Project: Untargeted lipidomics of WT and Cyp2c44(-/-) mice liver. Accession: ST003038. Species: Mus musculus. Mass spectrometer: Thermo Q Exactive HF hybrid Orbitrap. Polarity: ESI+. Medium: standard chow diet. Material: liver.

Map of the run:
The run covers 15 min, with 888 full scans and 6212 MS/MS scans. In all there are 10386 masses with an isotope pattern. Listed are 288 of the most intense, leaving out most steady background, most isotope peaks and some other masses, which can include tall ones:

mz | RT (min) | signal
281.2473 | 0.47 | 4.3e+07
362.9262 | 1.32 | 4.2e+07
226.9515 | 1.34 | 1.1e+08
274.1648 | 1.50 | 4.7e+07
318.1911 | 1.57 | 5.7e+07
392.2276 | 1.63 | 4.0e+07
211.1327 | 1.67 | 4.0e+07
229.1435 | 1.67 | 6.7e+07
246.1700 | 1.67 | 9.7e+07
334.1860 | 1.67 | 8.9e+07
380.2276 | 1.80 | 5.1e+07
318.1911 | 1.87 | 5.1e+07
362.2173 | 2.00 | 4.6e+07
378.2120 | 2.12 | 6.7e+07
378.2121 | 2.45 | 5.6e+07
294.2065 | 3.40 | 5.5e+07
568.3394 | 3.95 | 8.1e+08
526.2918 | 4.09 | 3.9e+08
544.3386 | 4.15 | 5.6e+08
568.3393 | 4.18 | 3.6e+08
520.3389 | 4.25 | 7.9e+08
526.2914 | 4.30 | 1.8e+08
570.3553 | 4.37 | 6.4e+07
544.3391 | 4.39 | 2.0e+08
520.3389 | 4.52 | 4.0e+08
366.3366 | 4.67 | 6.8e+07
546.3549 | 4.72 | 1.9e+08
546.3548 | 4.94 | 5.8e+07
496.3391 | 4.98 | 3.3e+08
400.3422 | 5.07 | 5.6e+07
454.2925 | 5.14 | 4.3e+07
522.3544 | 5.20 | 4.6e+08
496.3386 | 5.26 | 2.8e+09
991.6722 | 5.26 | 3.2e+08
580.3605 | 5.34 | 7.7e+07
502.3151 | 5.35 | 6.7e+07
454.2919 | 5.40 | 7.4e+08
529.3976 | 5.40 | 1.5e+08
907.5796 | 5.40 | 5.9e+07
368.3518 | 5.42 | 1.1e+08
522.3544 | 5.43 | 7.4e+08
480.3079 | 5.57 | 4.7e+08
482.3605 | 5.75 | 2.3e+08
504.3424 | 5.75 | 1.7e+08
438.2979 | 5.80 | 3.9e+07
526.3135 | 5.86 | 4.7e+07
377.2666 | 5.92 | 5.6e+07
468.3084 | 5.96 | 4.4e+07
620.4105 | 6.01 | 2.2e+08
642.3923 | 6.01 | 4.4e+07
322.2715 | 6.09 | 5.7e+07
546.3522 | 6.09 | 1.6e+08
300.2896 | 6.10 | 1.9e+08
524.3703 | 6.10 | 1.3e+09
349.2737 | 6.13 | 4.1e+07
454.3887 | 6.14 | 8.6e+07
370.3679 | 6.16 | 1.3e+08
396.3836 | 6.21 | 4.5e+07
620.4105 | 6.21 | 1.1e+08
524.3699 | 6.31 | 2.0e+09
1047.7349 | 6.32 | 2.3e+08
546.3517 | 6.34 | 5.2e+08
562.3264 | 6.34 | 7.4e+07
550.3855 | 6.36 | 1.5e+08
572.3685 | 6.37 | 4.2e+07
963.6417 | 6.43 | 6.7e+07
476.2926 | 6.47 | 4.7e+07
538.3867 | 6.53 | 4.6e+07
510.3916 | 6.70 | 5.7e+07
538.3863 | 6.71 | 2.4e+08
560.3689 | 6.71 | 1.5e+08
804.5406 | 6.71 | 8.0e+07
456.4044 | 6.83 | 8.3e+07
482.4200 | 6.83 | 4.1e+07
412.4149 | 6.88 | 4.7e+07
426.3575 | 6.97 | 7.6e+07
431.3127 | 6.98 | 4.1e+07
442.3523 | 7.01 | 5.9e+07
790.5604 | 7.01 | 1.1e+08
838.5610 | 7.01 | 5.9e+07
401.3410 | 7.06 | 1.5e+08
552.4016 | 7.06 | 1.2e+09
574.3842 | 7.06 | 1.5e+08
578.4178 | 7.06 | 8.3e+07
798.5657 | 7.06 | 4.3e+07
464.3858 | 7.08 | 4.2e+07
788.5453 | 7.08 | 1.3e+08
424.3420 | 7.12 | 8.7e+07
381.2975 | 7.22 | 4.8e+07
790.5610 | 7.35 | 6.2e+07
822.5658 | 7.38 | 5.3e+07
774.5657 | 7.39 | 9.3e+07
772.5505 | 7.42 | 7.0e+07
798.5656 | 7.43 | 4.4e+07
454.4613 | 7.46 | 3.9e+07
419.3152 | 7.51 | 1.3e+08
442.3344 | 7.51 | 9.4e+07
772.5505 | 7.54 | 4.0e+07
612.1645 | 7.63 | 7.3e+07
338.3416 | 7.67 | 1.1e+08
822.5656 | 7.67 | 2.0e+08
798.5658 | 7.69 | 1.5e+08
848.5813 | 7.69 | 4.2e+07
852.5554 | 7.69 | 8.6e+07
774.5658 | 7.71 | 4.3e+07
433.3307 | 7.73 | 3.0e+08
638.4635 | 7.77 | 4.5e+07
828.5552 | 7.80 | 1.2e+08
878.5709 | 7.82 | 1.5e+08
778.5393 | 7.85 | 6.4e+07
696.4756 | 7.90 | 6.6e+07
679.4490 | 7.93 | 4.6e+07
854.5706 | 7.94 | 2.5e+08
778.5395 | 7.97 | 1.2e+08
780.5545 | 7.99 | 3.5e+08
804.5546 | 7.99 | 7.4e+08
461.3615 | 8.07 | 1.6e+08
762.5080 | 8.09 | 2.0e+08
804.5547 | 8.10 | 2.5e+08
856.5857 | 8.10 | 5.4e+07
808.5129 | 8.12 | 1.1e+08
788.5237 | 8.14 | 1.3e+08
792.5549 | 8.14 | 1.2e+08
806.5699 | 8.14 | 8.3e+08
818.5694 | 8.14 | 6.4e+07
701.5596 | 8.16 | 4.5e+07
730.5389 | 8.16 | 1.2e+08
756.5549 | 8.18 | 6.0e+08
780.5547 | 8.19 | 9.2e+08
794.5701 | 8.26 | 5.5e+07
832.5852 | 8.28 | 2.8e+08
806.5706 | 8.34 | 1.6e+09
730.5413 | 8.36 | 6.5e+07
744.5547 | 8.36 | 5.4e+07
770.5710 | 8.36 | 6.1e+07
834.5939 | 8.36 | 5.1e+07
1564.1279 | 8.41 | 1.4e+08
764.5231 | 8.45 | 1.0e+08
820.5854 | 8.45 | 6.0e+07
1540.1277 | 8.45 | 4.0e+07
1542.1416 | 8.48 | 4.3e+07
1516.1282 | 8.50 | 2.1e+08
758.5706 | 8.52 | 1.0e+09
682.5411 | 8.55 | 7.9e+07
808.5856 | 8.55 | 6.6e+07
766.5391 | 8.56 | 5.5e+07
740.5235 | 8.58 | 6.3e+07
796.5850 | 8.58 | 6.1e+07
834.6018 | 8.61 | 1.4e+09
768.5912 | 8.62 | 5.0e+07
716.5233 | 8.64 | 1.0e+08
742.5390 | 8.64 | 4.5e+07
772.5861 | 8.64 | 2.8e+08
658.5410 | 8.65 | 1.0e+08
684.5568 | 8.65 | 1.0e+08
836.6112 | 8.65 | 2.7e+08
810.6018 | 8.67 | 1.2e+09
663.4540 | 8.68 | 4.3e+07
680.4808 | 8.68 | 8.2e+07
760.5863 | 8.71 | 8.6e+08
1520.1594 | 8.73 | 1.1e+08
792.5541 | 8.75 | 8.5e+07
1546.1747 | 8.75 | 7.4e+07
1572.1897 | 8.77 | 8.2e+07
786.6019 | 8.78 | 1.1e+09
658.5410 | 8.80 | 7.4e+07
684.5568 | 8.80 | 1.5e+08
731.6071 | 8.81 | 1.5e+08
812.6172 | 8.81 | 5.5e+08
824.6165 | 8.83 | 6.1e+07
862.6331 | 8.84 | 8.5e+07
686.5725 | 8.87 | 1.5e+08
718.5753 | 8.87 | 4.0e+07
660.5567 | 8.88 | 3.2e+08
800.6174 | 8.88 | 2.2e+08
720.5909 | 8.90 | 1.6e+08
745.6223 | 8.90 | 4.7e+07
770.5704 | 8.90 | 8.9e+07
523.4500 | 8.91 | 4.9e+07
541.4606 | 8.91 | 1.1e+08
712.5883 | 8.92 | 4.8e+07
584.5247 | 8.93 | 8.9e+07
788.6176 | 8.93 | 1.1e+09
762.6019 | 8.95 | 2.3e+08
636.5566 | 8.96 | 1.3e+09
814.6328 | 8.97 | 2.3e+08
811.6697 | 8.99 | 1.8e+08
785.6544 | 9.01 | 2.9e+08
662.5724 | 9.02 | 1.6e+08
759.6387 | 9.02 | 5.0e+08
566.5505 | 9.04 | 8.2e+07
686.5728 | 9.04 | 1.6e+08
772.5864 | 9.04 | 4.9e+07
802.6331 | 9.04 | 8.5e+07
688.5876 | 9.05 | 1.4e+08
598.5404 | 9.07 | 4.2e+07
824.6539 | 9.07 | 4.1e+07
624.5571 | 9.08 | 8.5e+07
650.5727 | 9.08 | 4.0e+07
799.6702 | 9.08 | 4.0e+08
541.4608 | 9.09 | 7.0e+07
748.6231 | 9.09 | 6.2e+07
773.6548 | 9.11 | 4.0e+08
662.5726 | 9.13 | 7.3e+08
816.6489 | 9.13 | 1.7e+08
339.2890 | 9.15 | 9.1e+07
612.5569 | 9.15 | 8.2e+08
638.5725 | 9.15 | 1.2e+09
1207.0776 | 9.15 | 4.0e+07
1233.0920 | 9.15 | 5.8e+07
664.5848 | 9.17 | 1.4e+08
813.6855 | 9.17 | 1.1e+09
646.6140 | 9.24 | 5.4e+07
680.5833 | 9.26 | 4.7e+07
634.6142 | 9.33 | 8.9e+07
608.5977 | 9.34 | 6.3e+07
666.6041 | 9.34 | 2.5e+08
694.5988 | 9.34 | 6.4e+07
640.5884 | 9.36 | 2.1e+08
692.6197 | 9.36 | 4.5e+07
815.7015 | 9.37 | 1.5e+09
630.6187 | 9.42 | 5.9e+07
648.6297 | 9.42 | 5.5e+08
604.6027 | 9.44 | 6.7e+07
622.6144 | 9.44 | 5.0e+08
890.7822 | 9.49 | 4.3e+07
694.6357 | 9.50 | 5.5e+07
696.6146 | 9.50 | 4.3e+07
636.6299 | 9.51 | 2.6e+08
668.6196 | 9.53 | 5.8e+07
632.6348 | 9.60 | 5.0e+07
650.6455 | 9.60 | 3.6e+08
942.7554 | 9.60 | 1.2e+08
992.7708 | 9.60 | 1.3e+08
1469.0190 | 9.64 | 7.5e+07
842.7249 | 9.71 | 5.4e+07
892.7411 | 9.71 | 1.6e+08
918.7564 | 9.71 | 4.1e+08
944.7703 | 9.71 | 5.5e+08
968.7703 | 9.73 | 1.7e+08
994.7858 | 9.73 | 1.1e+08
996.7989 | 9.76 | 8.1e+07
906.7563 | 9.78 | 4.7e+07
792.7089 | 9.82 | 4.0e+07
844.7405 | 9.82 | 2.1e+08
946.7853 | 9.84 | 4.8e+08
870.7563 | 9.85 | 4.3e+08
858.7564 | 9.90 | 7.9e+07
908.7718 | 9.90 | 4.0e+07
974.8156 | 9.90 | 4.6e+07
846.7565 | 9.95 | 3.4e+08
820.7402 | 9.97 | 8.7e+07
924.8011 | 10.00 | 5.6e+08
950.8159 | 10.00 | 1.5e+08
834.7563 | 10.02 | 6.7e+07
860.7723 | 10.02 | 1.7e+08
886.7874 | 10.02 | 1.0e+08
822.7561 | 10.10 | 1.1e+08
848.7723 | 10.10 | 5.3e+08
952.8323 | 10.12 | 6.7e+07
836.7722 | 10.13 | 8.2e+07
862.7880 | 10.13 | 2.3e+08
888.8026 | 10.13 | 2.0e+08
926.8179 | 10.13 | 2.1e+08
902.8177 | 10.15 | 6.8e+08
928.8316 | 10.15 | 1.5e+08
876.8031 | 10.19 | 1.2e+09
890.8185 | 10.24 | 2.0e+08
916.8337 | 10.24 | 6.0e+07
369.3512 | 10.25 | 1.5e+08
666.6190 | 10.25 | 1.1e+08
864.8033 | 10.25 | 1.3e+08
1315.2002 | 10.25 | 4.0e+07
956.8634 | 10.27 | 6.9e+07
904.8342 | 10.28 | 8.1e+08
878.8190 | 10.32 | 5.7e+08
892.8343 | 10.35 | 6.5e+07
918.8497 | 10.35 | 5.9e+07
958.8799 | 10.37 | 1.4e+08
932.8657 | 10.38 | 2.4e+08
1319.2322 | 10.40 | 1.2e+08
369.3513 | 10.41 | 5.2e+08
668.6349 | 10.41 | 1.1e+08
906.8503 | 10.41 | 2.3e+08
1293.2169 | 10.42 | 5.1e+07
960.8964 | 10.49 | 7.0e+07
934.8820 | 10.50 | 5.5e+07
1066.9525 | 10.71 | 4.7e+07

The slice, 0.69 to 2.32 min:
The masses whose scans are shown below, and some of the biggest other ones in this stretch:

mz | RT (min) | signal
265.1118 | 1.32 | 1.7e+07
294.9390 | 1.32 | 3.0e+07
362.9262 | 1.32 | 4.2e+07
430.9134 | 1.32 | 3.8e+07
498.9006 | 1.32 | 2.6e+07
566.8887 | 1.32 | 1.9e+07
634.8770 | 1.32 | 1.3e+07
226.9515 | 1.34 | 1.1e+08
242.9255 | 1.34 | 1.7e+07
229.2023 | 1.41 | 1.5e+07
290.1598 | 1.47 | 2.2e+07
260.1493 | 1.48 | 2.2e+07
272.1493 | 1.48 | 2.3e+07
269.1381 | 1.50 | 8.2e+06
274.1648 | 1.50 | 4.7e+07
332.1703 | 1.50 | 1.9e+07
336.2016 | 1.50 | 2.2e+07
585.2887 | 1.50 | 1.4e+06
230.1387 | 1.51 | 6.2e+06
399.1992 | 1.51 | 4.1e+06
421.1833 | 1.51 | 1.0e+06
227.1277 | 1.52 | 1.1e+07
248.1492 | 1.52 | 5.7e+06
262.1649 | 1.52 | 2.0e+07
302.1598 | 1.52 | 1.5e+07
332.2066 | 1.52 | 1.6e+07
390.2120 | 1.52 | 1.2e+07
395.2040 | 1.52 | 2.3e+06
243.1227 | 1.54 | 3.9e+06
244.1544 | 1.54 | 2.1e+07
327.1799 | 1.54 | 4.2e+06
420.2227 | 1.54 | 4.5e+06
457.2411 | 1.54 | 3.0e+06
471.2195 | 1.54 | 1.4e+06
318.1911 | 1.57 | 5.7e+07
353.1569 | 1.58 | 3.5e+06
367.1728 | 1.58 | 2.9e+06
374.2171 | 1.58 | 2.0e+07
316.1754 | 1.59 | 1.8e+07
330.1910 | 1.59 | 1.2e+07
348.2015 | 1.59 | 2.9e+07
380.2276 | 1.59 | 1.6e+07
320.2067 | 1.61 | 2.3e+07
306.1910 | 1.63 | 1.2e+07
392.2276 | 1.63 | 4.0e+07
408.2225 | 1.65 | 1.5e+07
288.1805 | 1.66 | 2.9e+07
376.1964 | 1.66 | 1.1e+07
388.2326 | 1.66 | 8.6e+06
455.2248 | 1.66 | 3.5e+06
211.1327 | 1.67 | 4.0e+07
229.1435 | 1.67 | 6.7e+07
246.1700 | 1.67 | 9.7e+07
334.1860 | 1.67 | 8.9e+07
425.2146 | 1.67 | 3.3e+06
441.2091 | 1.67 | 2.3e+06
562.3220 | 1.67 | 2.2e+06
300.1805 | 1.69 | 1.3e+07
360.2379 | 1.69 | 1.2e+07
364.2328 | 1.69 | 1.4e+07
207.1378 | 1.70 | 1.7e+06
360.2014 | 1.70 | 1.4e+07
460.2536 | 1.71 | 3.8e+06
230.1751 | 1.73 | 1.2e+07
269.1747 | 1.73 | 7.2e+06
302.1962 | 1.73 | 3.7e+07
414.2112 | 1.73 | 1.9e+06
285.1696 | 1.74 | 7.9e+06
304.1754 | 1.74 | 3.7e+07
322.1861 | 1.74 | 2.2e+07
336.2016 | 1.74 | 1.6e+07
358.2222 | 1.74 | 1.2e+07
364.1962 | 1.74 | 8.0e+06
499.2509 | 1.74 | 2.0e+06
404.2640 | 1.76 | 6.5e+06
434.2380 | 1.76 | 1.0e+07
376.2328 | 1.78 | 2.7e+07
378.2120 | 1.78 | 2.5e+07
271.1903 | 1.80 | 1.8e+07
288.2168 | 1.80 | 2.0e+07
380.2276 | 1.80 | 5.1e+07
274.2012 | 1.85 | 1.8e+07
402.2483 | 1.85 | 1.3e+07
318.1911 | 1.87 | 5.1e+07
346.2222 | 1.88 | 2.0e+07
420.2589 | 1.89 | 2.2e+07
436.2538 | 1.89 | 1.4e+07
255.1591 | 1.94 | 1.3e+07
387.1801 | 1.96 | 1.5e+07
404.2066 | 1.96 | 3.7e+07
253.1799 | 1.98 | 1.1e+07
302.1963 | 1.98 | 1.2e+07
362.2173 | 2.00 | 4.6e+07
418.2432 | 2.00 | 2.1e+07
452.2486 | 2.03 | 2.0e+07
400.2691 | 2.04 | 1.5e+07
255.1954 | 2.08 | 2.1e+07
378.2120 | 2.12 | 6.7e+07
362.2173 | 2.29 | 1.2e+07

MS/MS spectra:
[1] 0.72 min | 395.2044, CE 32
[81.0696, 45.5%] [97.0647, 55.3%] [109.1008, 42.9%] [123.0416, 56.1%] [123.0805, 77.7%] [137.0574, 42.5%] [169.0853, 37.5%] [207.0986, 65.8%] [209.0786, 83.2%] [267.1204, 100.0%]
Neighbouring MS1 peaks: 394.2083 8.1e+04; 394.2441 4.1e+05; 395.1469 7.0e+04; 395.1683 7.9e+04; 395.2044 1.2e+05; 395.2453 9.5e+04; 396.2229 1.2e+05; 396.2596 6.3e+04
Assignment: Ion C19H32NaO7+, likely [M+Na]+ of C19H32O7; structure open. Estimated probability 0.77. The spectrum may be mixed.
Assigned peaks:
- 209.0786 C9H14NaO4+ (C10H18O3 lost)
- 207.0986 C10H16NaO3+ (C9H16O4 lost)
- 169.0853 C9H13O3+
- 137.0574 C6H10NaO2+
- 123.0416 C5H8NaO2+
- 109.1008 C8H13+
- 97.0647 C6H9O+
- 81.0696 C6H9+

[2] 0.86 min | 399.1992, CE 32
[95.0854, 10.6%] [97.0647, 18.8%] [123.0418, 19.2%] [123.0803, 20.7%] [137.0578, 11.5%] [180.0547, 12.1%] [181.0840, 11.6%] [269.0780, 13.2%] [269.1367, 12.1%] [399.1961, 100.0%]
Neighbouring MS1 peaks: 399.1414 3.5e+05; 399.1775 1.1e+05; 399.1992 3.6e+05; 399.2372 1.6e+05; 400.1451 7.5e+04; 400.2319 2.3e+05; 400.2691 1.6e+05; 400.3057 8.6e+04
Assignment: Ion C18H32NaO8+, likely [M+Na]+ of C18H32O8; structure open. Estimated probability 0.71. The spectrum may be mixed.
Assigned peaks:
- 399.1961 C18H32NaO8+ precursor
- 181.0840 C8H14NaO3+
- 137.0578 C6H10NaO2+
- 123.0418 C5H8NaO2+
- 97.0647 C6H9O+
- 95.0854 C7H11+

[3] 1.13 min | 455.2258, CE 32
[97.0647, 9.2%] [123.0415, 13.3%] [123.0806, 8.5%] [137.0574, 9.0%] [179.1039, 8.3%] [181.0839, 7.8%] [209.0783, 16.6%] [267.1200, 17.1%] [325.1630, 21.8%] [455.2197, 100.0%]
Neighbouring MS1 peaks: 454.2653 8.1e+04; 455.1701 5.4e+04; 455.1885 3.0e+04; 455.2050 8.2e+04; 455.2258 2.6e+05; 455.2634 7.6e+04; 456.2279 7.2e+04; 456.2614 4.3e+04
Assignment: Formula candidates: C21H36NaO9+ 0.15. The spectrum may be mixed.

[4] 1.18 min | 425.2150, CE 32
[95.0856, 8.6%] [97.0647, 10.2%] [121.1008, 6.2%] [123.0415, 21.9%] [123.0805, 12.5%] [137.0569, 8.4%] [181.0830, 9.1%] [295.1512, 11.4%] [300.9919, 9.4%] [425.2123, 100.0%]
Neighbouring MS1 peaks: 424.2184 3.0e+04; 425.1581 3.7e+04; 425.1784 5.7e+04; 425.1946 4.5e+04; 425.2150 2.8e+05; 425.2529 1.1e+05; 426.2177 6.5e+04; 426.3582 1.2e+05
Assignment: Ion C20H34NaO8+, likely [M+Na]+ of C20H34O8; structure open. Estimated probability 0.74. The spectrum may be mixed.
Assigned peaks:
- 425.2123 C20H34NaO8+ precursor
- 295.1512 C14H24NaO5+ (C6H10O3 lost)
- 181.0830 C8H14NaO3+
- 137.0569 C6H10NaO2+
- 123.0415 C5H8NaO2+
- 97.0647 C6H9O+
- 95.0856 C7H11+

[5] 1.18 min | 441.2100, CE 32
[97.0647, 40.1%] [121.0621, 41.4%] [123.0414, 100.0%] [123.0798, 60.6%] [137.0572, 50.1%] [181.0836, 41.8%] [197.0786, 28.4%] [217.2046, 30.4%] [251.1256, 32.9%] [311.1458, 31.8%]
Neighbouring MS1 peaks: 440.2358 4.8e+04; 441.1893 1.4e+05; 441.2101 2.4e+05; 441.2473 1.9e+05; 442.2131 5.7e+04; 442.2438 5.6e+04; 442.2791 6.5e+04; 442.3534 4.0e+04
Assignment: Ion C20H34NaO9+, likely [M+Na]+ of C20H34O9; structure open. This ion alone may not settle the call. Estimated probability 0.73. The spectrum may be mixed.
Assigned peaks:
- 311.1458 C14H24NaO6+ (C6H10O3 lost)
- 197.0786 C8H14NaO4+
- 181.0836 C8H14NaO3+
- 137.0572 C6H10NaO2+
- 123.0414 C5H8NaO2+
- 121.0621 C6H10NaO+
- 97.0647 C6H9O+

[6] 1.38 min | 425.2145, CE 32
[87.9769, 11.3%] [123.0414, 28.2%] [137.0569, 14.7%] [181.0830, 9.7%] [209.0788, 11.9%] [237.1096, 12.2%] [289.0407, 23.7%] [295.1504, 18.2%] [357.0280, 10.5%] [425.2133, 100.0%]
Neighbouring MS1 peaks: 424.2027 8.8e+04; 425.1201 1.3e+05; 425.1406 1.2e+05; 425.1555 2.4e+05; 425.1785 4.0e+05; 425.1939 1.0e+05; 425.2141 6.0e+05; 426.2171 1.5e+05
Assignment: Unknown. The spectrum may be mixed.

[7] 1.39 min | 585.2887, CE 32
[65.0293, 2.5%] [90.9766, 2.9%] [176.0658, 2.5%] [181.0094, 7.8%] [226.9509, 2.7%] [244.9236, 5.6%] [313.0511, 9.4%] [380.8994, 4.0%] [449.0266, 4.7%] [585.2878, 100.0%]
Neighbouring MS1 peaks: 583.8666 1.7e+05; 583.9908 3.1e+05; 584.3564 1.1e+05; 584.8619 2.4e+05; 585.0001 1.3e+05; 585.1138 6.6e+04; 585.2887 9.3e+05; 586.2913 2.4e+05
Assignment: The ion is C24H50KO13+. This ion alone may not settle the call.

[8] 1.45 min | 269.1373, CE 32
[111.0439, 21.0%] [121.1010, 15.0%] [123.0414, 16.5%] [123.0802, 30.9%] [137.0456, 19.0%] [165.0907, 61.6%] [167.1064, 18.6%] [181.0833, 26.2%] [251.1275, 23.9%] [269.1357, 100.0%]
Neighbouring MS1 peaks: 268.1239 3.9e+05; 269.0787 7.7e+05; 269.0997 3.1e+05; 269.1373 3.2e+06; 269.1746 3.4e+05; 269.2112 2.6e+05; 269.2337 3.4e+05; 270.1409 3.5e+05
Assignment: Neutral losses: H2O to 251.1275.

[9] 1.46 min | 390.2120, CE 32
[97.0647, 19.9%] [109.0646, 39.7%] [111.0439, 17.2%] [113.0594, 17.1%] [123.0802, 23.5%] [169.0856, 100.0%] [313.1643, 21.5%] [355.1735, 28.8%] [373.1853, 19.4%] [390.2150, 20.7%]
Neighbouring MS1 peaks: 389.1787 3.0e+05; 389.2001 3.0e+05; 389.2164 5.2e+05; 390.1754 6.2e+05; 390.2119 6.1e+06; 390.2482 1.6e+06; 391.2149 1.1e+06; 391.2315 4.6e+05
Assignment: Ion C18H32NO8+, likely [M+NH4]+ of C18H28O8; structure open. Estimated probability 0.86.
Assigned peaks:
- 390.2150 C18H32NO8+ precursor
- 373.1853 C18H29O8+ (NH3 lost)
- 355.1735 C18H27O7+ (H2O + NH3 lost)
- 313.1643 C16H25O6+ (C2H7NO2 lost)
- 169.0856 C9H13O3+
- 113.0594 C6H9O2+
- 111.0439 C6H7O2+
- 109.0646 C7H9O+
- 97.0647 C6H9O+

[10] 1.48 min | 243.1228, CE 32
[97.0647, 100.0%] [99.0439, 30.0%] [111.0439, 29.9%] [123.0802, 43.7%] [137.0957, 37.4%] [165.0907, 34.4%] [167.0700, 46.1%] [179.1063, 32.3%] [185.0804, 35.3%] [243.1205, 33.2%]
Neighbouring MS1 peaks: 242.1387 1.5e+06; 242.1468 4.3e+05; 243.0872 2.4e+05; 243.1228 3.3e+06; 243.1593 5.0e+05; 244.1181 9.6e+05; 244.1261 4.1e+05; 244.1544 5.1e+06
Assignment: The ion is C12H19O5+. Estimated probability 0.99.
Assigned peaks:
- 243.1205 C12H19O5+ precursor
- 185.0804 C9H13O4+ (C3H6O lost)
- 179.1063 C11H15O2+ (CH2O2 + H2O lost)
- 167.0700 C9H11O3+ (C3H8O2 lost)
- 165.0907 C10H13O2+ (C2H6O3 lost)
- 137.0957 C9H13O+ (C3H6O4 lost)
- 111.0439 C6H7O2+ (C6H12O3 lost)
- 99.0439 C5H7O2+ (C7H12O3 lost)
- 97.0647 C6H9O+ (C6H10O4 lost)

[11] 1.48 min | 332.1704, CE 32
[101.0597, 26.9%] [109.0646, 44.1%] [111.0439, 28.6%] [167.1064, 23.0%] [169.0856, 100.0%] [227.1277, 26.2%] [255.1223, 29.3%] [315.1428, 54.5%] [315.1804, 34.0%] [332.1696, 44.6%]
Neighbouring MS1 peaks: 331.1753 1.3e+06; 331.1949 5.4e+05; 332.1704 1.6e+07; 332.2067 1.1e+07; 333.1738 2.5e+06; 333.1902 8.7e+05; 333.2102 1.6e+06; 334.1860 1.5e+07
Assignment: Ion C15H26NO7+, likely [M+NH4]+ of C15H22O7; structure open. Estimated probability 0.93.
Assigned peaks:
- 332.1696 C15H26NO7+ precursor
- 315.1428 C15H23O7+ (NH3 lost)
- 255.1223 C13H19O5+ (C2H7NO2 lost)
- 227.1277 C12H19O4+ (C3H7NO3 lost)
- 169.0856 C9H13O3+ (C6H13NO4 lost)
- 167.1064 C10H15O2+ (C5H11NO5 lost)
- 111.0439 C6H7O2+
- 109.0646 C7H9O+
- 101.0597 C5H9O2+

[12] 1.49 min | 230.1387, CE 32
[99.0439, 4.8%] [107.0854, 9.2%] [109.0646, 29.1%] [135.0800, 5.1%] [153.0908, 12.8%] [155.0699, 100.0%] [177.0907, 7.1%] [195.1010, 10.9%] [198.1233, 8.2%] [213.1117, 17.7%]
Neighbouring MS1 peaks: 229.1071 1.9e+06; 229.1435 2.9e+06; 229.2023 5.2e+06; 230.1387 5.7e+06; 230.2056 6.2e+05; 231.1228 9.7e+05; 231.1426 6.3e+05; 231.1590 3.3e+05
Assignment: Ion C11H20NO4+, likely [M+NH4]+ of C11H16O4; structure open. Estimated probability 0.97.
Assigned peaks:
- 213.1117 C11H17O4+ (NH3 lost)
- 195.1010 C11H15O3+ (H2O + NH3 lost)
- 177.0907 C11H13O2+ (2 H2O + NH3 lost)
- 155.0699 C8H11O3+ (C3H9NO lost)
- 153.0908 C9H13O2+ (C2H7NO2 lost)
- 135.0800 C9H11O+
- 109.0646 C7H9O+ (C4H11NO3 lost)
- 107.0854 C8H11+ (C3H9NO4 lost)
- 99.0439 C5H7O2+ (C6H13NO2 lost)

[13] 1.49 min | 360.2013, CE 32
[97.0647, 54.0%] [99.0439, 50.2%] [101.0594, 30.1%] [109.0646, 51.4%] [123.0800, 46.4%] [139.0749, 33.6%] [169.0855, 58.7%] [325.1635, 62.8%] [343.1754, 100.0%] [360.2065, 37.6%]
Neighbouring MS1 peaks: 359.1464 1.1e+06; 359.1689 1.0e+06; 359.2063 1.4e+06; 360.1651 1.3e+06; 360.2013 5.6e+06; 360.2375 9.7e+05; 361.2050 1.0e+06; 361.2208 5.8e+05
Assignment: Ion C17H30NO7+, likely [M+NH4]+ of C17H26O7; structure open. Estimated probability 0.95.
Assigned peaks:
- 343.1754 C17H27O7+ (NH3 lost)
- 325.1635 C17H25O6+ (H2O + NH3 lost)
- 169.0855 C9H13O3+ (C8H17NO4 lost)
- 139.0749 C8H11O2+
- 109.0646 C7H9O+
- 101.0594 C5H9O2+
- 99.0439 C5H7O2+
- 97.0647 C6H9O+

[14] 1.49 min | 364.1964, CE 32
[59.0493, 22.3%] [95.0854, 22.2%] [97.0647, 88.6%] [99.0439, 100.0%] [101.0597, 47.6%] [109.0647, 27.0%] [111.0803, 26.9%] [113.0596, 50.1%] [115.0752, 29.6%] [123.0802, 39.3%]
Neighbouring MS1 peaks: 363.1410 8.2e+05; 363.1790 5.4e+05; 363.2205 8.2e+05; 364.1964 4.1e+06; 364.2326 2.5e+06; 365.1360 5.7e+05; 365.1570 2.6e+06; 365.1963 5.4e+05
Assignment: Ion C16H30NO8+, likely [M+NH4]+ of C16H26O8; structure open. Estimated probability 0.70.
Assigned peaks:
- 115.0752 C6H11O2+
- 113.0596 C6H9O2+
- 111.0803 C7H11O+
- 109.0647 C7H9O+
- 101.0597 C5H9O2+
- 99.0439 C5H7O2+
- 97.0647 C6H9O+
- 95.0854 C7H11+
- 59.0493 C3H7O+

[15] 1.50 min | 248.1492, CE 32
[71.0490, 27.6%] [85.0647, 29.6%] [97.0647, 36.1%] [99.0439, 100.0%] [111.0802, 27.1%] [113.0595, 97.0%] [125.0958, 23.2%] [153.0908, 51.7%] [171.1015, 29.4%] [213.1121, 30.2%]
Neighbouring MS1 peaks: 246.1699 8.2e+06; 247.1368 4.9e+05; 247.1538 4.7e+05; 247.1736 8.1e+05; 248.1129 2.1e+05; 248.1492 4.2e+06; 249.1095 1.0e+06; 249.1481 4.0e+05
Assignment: Ion C11H22NO5+, likely [M+NH4]+ of C11H18O5; structure open. Estimated probability 0.98.
Assigned peaks:
- 213.1121 C11H17O4+ (H2O + NH3 lost)
- 171.1015 C9H15O3+ (C2H7NO2 lost)
- 153.0908 C9H13O2+
- 125.0958 C8H13O+ (C3H9NO4 lost)
- 113.0595 C6H9O2+ (C5H13NO3 lost)
- 111.0802 C7H11O+ (C4H11NO4 lost)
- 99.0439 C5H7O2+ (C6H15NO3 lost)
- 97.0647 C6H9O+ (C5H13NO4 lost)
- 85.0647 C5H9O+ (C6H13NO4 lost)
- 71.0490 C4H7O+ (C7H15NO4 lost)

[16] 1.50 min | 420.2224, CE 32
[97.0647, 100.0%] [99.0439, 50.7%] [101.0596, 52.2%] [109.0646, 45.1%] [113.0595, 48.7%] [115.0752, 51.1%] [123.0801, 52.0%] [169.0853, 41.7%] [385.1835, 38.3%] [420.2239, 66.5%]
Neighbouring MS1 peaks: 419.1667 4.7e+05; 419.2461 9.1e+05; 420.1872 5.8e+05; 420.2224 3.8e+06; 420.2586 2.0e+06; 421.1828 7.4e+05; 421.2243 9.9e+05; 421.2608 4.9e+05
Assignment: Ion formula probably C19H34NO9+. Estimated probability 0.71.
Assigned peaks:
- 420.2239 C19H34NO9+ precursor
- 385.1835 C19H29O8+ (H2O + NH3 lost)
- 169.0853 C9H13O3+
- 115.0752 C6H11O2+
- 113.0595 C6H9O2+
- 109.0646 C7H9O+
- 101.0596 C5H9O2+
- 99.0439 C5H7O2+
- 97.0647 C6H9O+

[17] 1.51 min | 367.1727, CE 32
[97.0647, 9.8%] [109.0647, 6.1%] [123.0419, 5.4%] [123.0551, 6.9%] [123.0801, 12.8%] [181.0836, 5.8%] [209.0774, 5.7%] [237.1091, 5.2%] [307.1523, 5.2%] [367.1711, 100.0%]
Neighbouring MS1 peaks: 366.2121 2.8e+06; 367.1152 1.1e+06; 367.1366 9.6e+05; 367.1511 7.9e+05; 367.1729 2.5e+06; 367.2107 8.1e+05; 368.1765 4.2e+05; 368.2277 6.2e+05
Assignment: Ion formula probably C17H28NaO7+. Estimated probability 0.68. The spectrum may be mixed.
Assigned peaks:
- 367.1711 C17H28NaO7+ precursor
- 237.1091 C11H18NaO4+ (C6H10O3 lost)
- 209.0774 C9H14NaO4+ (C8H14O3 lost)
- 181.0836 C8H14NaO3+ (C9H14O4 lost)
- 123.0419 C5H8NaO2+
- 109.0647 C7H9O+
- 97.0647 C6H9O+
Ranked candidates for C17H28O7 [M+Na]+:
- Monic acid A, CC(=CC(=O)O)CC1OCC(CC2OC2C(C)C(C)O)C(O)C1O: 8%
- CCCCC1CC(=O)C2(O)OC3C(C)C(O)C(C)C(O)C3OC2O1: 3%
- none of these: 89%

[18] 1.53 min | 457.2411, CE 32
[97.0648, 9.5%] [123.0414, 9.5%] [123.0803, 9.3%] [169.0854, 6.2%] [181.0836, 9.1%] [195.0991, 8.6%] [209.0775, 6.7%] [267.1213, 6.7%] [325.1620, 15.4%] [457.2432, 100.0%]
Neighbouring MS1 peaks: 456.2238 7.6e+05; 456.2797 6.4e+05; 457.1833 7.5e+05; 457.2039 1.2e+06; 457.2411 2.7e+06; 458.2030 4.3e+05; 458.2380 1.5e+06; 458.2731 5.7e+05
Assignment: Ion C21H38NaO9+, likely [M+Na]+ of C21H38O9; structure open. Estimated probability 0.81.
Assigned peaks:
- 457.2432 C21H38NaO9+ precursor
- 325.1620 C15H26NaO6+ (C6H12O3 lost)
- 267.1213 C12H20NaO5+ (C9H18O4 lost)
- 209.0775 C9H14NaO4+
- 195.0991 C9H16NaO3+
- 181.0836 C8H14NaO3+
- 169.0854 C9H13O3+
- 123.0414 C5H8NaO2+
- 97.0648 C6H9O+
Ranked candidates for C21H38O9 [M+Na]+:
- C(COCC(COCCCOCC1CO1)OCCCOCC1CO1)COCC1CO1: 14%
- none of these: 86%

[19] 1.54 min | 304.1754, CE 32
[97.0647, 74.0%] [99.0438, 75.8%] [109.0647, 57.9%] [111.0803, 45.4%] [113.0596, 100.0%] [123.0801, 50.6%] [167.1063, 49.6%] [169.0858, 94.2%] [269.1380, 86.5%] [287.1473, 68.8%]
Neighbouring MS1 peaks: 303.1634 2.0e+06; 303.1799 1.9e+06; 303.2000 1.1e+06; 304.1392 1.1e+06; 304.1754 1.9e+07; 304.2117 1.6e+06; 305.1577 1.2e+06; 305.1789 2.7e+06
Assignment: The ion is C14H26NO6+. Estimated probability 0.99.
Assigned peaks:
- 287.1473 C14H23O6+ (NH3 lost)
- 269.1380 C14H21O5+ (H2O + NH3 lost)
- 169.0858 C9H13O3+ (C5H13NO3 lost)
- 167.1063 C10H15O2+ (C4H11NO4 lost)
- 113.0596 C6H9O2+ (C8H17NO4 lost)
- 111.0803 C7H11O+ (C7H15NO5 lost)
- 109.0647 C7H9O+ (C7H17NO5 lost)
- 99.0438 C5H7O2+
- 97.0647 C6H9O+

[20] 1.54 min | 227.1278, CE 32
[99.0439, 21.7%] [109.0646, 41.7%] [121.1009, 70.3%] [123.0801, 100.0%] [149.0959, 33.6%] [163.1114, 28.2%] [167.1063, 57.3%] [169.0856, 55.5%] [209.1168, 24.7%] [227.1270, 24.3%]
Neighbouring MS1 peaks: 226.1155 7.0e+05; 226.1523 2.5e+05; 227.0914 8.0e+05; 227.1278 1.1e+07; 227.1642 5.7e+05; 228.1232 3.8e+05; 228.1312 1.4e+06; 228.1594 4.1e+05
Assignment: The ion is C12H19O4+. Estimated probability 1.00.
Assigned peaks:
- 227.1270 C12H19O4+ precursor
- 209.1168 C12H17O3+ (H2O lost)
- 169.0856 C9H13O3+ (C3H6O lost)
- 167.1063 C10H15O2+ (C2H4O2 lost)
- 163.1114 C11H15O+ (CH2O2 + H2O lost)
- 149.0959 C10H13O+ (C2H6O3 lost)
- 109.0646 C7H9O+ (C5H10O3 lost)
- 99.0439 C5H7O2+ (C7H12O2 lost)

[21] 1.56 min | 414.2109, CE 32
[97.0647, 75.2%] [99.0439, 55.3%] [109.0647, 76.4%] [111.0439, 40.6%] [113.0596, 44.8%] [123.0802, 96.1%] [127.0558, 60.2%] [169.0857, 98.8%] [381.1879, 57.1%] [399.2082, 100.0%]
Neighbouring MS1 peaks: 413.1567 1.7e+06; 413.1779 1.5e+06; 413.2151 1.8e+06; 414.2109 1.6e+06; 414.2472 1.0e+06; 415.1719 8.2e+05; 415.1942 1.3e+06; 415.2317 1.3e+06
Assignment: The ion is C18H33NNaO8+. This ion alone may not settle the call. Estimated probability 0.96. The spectrum may be mixed.
Assigned peaks:
- 169.0857 C9H13O3+
- 113.0596 C6H9O2+
- 111.0439 C6H7O2+
- 109.0647 C7H9O+
- 99.0439 C5H7O2+
- 97.0647 C6H9O+

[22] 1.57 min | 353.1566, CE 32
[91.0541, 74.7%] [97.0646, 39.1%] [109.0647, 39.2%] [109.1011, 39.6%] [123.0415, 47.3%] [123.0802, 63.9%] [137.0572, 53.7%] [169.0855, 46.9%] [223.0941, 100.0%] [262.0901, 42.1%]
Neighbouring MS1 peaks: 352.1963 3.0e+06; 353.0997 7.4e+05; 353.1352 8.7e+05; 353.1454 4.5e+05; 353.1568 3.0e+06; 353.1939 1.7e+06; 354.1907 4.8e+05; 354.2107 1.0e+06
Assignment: Formula candidates: C16H26NaO7+ 0.49. Low-mass fragments fit 109.1011 C8H13+, 91.0541 C7H7+. The spectrum may be mixed.

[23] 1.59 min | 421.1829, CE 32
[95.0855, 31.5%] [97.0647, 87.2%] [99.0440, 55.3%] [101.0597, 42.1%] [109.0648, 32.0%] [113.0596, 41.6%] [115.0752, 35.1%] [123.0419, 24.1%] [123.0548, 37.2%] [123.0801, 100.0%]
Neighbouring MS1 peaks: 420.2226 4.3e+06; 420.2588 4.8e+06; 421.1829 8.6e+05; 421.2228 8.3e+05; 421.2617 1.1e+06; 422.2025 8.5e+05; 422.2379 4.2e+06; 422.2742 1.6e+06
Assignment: Low-mass fragments fit 95.0855 C7H11+. The spectrum may be mixed.

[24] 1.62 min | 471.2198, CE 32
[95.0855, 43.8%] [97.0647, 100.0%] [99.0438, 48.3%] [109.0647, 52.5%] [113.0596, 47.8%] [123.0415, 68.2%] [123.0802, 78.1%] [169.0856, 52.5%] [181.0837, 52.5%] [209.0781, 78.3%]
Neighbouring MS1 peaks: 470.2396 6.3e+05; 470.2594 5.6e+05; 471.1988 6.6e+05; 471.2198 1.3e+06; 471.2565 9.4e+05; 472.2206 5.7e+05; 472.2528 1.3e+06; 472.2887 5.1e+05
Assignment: Ion C21H36NaO10+, likely [M+Na]+ of C21H36O10; structure open. This ion alone may not settle the call. Estimated probability 0.85. The spectrum may be mixed.
Assigned peaks:
- 209.0781 C9H14NaO4+
- 181.0837 C8H14NaO3+
- 169.0856 C9H13O3+
- 123.0415 C5H8NaO2+
- 113.0596 C6H9O2+
- 109.0647 C7H9O+
- 99.0438 C5H7O2+
- 97.0647 C6H9O+
- 95.0855 C7H11+

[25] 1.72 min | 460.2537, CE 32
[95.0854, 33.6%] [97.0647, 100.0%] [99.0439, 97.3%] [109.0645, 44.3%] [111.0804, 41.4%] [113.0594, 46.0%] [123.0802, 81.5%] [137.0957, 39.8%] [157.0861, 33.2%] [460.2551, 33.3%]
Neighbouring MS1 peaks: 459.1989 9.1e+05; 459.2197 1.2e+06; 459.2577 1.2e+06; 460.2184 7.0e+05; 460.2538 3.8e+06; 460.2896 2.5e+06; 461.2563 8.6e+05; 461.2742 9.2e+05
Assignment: Ion C22H38NO9+, likely [M+NH4]+ of C22H34O9; structure open. Estimated probability 0.85.
Assigned peaks:
- 460.2551 C22H38NO9+ precursor
- 157.0861 C8H13O3+
- 137.0957 C9H13O+
- 113.0594 C6H9O2+
- 111.0804 C7H11O+
- 109.0645 C7H9O+
- 99.0439 C5H7O2+
- 97.0647 C6H9O+
- 95.0854 C7H11+

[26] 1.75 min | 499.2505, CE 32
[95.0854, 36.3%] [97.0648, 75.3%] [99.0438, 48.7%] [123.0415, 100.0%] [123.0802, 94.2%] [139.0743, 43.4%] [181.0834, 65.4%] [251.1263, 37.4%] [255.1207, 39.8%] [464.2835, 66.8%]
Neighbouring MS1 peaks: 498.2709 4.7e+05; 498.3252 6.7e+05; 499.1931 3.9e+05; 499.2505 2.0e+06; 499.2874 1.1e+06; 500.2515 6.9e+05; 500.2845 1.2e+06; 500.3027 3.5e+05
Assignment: Ion formula probably C23H40NaO10+. Estimated probability 0.59. The spectrum may be mixed.
Assigned peaks:
- 181.0834 C8H14NaO3+
- 139.0743 C8H11O2+
- 123.0415 C5H8NaO2+
- 99.0438 C5H7O2+
- 97.0648 C6H9O+
- 95.0854 C7H11+

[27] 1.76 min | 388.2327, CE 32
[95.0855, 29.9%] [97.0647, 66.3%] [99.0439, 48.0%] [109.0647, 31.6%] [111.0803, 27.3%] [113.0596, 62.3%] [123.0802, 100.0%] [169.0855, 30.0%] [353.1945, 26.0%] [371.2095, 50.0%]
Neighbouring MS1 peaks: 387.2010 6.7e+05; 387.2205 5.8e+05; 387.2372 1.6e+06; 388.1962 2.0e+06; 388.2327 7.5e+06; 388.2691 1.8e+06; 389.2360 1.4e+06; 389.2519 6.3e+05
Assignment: Ion formula probably C19H34NO7+. Estimated probability 0.80.
Assigned peaks:
- 353.1945 C19H29O6+ (H2O + NH3 lost)
- 169.0855 C9H13O3+
- 113.0596 C6H9O2+
- 111.0803 C7H11O+
- 109.0647 C7H9O+
- 99.0439 C5H7O2+
- 97.0647 C6H9O+
- 95.0855 C7H11+

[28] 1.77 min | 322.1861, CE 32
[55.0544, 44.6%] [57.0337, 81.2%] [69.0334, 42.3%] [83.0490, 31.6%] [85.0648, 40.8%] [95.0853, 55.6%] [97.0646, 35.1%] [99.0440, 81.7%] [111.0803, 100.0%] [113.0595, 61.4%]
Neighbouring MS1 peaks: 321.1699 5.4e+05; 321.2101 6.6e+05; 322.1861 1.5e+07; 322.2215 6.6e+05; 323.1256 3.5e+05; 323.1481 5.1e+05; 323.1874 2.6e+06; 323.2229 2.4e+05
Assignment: Ion C14H28NO7+, likely [M+NH4]+ of C14H24O7; structure open. Estimated probability 0.96.
Assigned peaks:
- 113.0595 C6H9O2+
- 111.0803 C7H11O+
- 99.0440 C5H7O2+
- 97.0646 C6H9O+
- 95.0853 C7H11+
- 85.0648 C5H9O+
- 83.0490 C5H7O+
- 69.0334 C4H5O+
- 57.0337 C3H5O+
- 55.0544 C4H7+

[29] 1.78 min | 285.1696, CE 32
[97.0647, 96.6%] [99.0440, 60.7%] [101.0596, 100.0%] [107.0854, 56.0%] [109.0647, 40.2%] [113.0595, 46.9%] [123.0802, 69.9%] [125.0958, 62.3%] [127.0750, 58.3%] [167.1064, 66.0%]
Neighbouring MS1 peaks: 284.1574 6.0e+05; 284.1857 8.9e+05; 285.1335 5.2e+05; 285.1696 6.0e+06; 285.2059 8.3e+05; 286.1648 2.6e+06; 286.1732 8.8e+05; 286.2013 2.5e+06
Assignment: Ion C15H25O5+, likely [M+H]+ of C15H24O5; structure open. Estimated probability 0.75.
Assigned peaks:
- 167.1064 C10H15O2+ (C5H10O3 lost)
- 127.0750 C7H11O2+ (C8H14O3 lost)
- 125.0958 C8H13O+ (C7H12O4 lost)
- 113.0595 C6H9O2+ (C9H16O3 lost)
- 109.0647 C7H9O+ (C8H16O4 lost)
- 107.0854 C8H11+ (C7H14O5 lost)
- 101.0596 C5H9O2+ (C10H16O3 lost)
- 99.0440 C5H7O2+ (C10H18O3 lost)
- 97.0647 C6H9O+ (C9H16O4 lost)

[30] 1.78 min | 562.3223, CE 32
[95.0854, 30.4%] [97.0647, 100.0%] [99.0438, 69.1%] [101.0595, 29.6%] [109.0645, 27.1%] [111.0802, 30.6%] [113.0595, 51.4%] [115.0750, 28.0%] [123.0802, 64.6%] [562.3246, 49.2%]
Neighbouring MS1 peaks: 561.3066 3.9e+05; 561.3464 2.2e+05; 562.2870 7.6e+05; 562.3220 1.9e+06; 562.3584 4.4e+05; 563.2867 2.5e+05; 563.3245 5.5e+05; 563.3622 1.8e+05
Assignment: The ion is C27H48NO11+. This ion alone may not settle the call. Estimated probability 0.90.
Assigned peaks:
- 562.3246 C27H48NO11+ precursor
- 115.0750 C6H11O2+
- 113.0595 C6H9O2+
- 111.0802 C7H11O+
- 109.0645 C7H9O+
- 101.0595 C5H9O2+
- 99.0438 C5H7O2+
- 97.0647 C6H9O+
- 95.0854 C7H11+

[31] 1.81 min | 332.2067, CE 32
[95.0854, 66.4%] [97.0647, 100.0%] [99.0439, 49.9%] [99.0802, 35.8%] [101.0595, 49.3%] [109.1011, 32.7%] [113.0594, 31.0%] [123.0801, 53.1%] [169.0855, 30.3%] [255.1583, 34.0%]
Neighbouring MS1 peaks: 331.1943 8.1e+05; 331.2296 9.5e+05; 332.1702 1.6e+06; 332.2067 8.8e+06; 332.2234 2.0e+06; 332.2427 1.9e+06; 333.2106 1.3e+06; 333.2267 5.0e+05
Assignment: The ion is C16H30NO6+. Estimated probability 0.97.
Assigned peaks:
- 255.1583 C14H23O4+ (C2H7NO2 lost)
- 169.0855 C9H13O3+ (C7H17NO3 lost)
- 113.0594 C6H9O2+
- 109.1011 C8H13+
- 101.0595 C5H9O2+
- 99.0802 C6H11O+
- 99.0439 C5H7O2+
- 97.0647 C6H9O+
- 95.0854 C7H11+

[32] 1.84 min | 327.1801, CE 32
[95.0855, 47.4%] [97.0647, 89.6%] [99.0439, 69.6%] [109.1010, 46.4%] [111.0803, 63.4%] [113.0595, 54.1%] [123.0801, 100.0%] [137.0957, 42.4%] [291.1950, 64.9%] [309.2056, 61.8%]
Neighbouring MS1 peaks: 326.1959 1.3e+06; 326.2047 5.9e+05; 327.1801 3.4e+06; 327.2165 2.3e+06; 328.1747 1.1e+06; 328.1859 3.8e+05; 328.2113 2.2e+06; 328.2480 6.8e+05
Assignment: Ion formula probably C17H27O6+. This ion alone may not settle the call. Estimated probability 0.73.
Assigned peaks:
- 137.0957 C9H13O+ (C8H14O5 lost)
- 113.0595 C6H9O2+
- 111.0803 C7H11O+
- 109.1010 C8H13+
- 99.0439 C5H7O2+
- 97.0647 C6H9O+
- 95.0855 C7H11+

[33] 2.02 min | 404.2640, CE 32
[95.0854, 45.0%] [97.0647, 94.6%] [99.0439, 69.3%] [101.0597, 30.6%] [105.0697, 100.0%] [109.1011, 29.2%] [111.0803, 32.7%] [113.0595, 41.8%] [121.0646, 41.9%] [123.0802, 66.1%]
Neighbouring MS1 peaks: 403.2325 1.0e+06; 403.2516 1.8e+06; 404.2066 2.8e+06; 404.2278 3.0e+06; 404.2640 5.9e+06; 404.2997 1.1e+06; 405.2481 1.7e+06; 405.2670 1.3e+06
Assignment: Ion C20H38NO7+, likely [M+NH4]+ of C20H34O7; structure open. Estimated probability 0.82. The spectrum may be mixed.
Assigned peaks:
- 121.0646 C8H9O+
- 113.0595 C6H9O2+
- 111.0803 C7H11O+
- 109.1011 C8H13+
- 105.0697 C8H9+
- 101.0597 C5H9O2+
- 99.0439 C5H7O2+
- 97.0647 C6H9O+
- 95.0854 C7H11+

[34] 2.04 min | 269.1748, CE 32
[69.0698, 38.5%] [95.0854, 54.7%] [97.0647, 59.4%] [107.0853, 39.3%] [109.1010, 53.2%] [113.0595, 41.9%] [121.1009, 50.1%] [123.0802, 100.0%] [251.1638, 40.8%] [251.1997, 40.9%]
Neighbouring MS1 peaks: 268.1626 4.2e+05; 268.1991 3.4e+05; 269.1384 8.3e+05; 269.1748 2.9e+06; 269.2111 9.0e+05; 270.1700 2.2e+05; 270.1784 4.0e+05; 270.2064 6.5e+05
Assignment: The ion is C15H25O4+. Estimated probability 1.00.
Assigned peaks:
- 251.1638 C15H23O3+ (H2O lost)
- 113.0595 C6H9O2+ (C9H16O2 lost)
- 109.1010 C8H13+ (C7H12O4 lost)
- 107.0853 C8H11+ (C7H14O4 lost)
- 97.0647 C6H9O+ (C9H16O3 lost)
- 95.0854 C7H11+ (C8H14O4 lost)
- 69.0698 C5H9+

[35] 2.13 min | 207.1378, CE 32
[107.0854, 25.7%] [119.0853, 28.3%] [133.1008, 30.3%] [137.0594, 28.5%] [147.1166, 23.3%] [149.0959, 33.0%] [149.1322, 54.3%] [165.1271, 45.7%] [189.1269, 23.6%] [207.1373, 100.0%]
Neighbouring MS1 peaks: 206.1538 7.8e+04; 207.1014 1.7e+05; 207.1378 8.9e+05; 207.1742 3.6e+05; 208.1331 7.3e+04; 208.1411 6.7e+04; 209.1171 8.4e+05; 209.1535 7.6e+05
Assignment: The ion is C13H19O2+. Estimated probability 0.99.
Assigned peaks:
- 207.1373 C13H19O2+ precursor
- 189.1269 C13H17O+ (H2O lost)
- 165.1271 C11H17O+ (C2H2O lost)
- 149.1322 C11H17+ (C2H2O2 lost)
- 149.0959 C10H13O+ (C3H6O lost)
- 147.1166 C11H15+ (C2H4O2 lost)
- 137.0594 C8H9O2+ (C5H10 lost)
- 133.1008 C10H13+ (C3H6O2 lost)
- 119.0853 C9H11+ (C4H8O2 lost)
- 107.0854 C8H11+ (C5H8O2 lost)

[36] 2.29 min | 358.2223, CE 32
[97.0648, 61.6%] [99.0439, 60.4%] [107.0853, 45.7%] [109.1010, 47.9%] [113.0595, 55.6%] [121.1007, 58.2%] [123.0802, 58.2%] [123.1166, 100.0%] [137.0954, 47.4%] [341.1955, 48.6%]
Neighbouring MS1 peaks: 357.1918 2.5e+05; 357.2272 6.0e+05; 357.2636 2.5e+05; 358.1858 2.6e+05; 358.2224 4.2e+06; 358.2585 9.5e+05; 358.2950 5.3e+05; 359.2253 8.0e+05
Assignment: Ion C18H32NO6+, likely [M+NH4]+ of C18H28O6; structure open. Estimated probability 0.84.
Assigned peaks:
- 341.1955 C18H29O6+ (NH3 lost)
- 137.0954 C9H13O+
- 113.0595 C6H9O2+
- 109.1010 C8H13+
- 107.0853 C8H11+
- 99.0439 C5H7O2+
- 97.0648 C6H9O+

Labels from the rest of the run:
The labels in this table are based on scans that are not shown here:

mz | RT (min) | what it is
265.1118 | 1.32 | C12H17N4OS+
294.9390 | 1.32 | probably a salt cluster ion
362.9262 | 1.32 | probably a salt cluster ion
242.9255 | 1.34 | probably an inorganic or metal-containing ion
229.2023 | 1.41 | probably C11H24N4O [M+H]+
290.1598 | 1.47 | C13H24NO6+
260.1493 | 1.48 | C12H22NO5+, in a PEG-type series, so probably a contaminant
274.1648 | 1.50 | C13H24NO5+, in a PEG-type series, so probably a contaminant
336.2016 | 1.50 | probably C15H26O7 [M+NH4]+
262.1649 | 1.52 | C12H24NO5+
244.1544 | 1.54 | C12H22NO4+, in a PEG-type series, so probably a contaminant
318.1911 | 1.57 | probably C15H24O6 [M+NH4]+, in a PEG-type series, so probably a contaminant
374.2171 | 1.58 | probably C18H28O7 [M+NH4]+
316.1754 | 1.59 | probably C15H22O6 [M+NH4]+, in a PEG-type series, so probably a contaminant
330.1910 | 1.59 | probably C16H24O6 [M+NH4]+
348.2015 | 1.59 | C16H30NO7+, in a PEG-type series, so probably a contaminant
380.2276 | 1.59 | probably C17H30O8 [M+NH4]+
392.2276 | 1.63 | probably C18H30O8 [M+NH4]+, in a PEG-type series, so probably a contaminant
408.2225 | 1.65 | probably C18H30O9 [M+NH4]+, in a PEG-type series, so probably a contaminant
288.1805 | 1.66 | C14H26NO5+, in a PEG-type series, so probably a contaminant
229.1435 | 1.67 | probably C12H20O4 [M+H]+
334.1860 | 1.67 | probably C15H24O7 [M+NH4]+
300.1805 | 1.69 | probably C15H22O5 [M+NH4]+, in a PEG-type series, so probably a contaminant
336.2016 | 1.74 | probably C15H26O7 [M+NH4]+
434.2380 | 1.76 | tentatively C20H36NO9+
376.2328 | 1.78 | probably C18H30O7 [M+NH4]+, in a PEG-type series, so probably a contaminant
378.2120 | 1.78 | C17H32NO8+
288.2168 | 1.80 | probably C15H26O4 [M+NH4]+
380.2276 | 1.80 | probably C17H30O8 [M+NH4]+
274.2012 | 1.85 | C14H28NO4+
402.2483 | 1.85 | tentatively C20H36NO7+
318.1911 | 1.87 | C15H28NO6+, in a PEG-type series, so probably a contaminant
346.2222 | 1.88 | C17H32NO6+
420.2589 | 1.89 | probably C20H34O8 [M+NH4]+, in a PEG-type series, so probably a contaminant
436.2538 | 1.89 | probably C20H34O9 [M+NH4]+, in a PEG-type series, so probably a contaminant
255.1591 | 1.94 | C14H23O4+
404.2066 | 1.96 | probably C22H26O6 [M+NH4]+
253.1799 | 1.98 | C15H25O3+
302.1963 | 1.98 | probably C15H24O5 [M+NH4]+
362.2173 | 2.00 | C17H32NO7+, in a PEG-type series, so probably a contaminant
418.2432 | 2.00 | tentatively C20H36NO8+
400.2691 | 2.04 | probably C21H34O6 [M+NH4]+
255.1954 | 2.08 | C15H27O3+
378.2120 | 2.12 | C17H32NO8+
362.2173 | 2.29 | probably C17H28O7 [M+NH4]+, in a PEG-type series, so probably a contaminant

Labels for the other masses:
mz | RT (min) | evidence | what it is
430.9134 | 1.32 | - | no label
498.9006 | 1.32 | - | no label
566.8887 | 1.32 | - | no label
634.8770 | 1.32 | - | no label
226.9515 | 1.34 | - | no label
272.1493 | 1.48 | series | likely a PEG-type polymer or detergent, in a series 44.026 Da apart in neutral mass
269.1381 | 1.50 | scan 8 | no label
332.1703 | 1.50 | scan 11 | probably C15H22O7 [M+NH4]+
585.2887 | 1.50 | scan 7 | probably C24H50KO13+
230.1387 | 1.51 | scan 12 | probably C11H16O4 [M+NH4]+, in a PEG-type series, so probably a contaminant
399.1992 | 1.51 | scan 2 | probably C18H32O8 [M+Na]+ (the spectrum may be mixed)
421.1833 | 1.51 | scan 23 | no label
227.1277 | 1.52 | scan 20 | C12H19O4+
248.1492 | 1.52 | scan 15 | probably C11H18O5 [M+NH4]+
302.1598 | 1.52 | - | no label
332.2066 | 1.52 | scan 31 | C16H30NO6+, in a PEG-type series, so probably a contaminant
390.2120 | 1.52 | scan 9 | probably C18H28O8 [M+NH4]+
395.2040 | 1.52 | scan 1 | probably C19H32O7 [M+Na]+ (the spectrum may be mixed)
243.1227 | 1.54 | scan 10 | C12H19O5+
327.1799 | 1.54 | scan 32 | tentatively C17H27O6+
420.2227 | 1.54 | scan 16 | tentatively C19H34NO9+
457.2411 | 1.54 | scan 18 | probably C21H38O9 [M+Na]+
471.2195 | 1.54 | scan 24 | probably C21H36O10 [M+Na]+ (the spectrum may be mixed)
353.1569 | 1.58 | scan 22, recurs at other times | no label (perhaps background, or a peak's tail)
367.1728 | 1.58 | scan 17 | tentatively C17H28NaO7+ (the spectrum may be mixed)
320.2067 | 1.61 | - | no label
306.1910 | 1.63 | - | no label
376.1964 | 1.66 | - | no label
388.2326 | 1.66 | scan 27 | tentatively C19H34NO7+, in a PEG-type series, so probably a contaminant
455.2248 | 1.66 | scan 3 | no label
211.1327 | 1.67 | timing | probably [M+H-H2O]+ of the molecule that gives 229.1435 (C12H20O4)
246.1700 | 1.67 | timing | probably [M+NH4]+ of the molecule that gives 229.1435 (C12H20O4)
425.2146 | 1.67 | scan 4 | probably C20H34O8 [M+Na]+ (the spectrum may be mixed)
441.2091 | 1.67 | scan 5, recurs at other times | probably C20H34O9 [M+Na]+ (the spectrum may be mixed) (perhaps background, or a peak's tail)
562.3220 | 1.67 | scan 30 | probably C27H48NO11+
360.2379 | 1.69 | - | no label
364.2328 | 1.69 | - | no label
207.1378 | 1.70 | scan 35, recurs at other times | C13H19O2+ (perhaps background, or a peak's tail)
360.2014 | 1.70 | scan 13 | probably C17H26O7 [M+NH4]+, in a PEG-type series, so probably a contaminant
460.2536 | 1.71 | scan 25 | probably C22H34O9 [M+NH4]+
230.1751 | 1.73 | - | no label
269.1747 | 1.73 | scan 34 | C15H25O4+
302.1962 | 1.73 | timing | probably [M+NH4]+ of the molecule that gives 285.1696 (C15H24O5)
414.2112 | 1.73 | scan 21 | probably C18H33NNaO8+ (the spectrum may be mixed)
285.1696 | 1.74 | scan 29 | probably C15H24O5 [M+H]+
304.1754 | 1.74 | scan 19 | C14H26NO6+, in a PEG-type series, so probably a contaminant
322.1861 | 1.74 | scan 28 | probably C14H24O7 [M+NH4]+
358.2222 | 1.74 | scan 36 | probably C18H28O6 [M+NH4]+
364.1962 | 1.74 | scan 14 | probably C16H26O8 [M+NH4]+, in a PEG-type series, so probably a contaminant
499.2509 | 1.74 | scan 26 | tentatively C23H40NaO10+ (the spectrum may be mixed)
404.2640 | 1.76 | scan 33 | probably C20H34O7 [M+NH4]+ (the spectrum may be mixed)
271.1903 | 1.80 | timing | probably [M+H]+ of the molecule that gives 288.2168 (C15H26O4)
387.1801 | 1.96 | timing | probably [M+H]+ of the molecule that gives 404.2066 (C22H26O6)
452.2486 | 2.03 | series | likely a PEG-type polymer or detergent, in a series 44.026 Da apart in neutral mass

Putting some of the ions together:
- At 1.67 min, 3 masses probably come from one molecule, C12H20O4: 229.1435 [M+H]+, 246.1700 [M+NH4]+ and 211.1327 [M+H-H2O]+.
- At 1.74 min, 2 masses probably come from one molecule, C15H24O5: 285.1696 [M+H]+ and 302.1962 [M+NH4]+.
- At 1.80 min, 2 masses probably come from one molecule, C15H26O4: 288.2168 [M+NH4]+ and 271.1903 [M+H]+.
- At 1.96 min, 2 masses probably come from one molecule, C22H26O6: 404.2066 [M+NH4]+ and 387.1801 [M+H]+.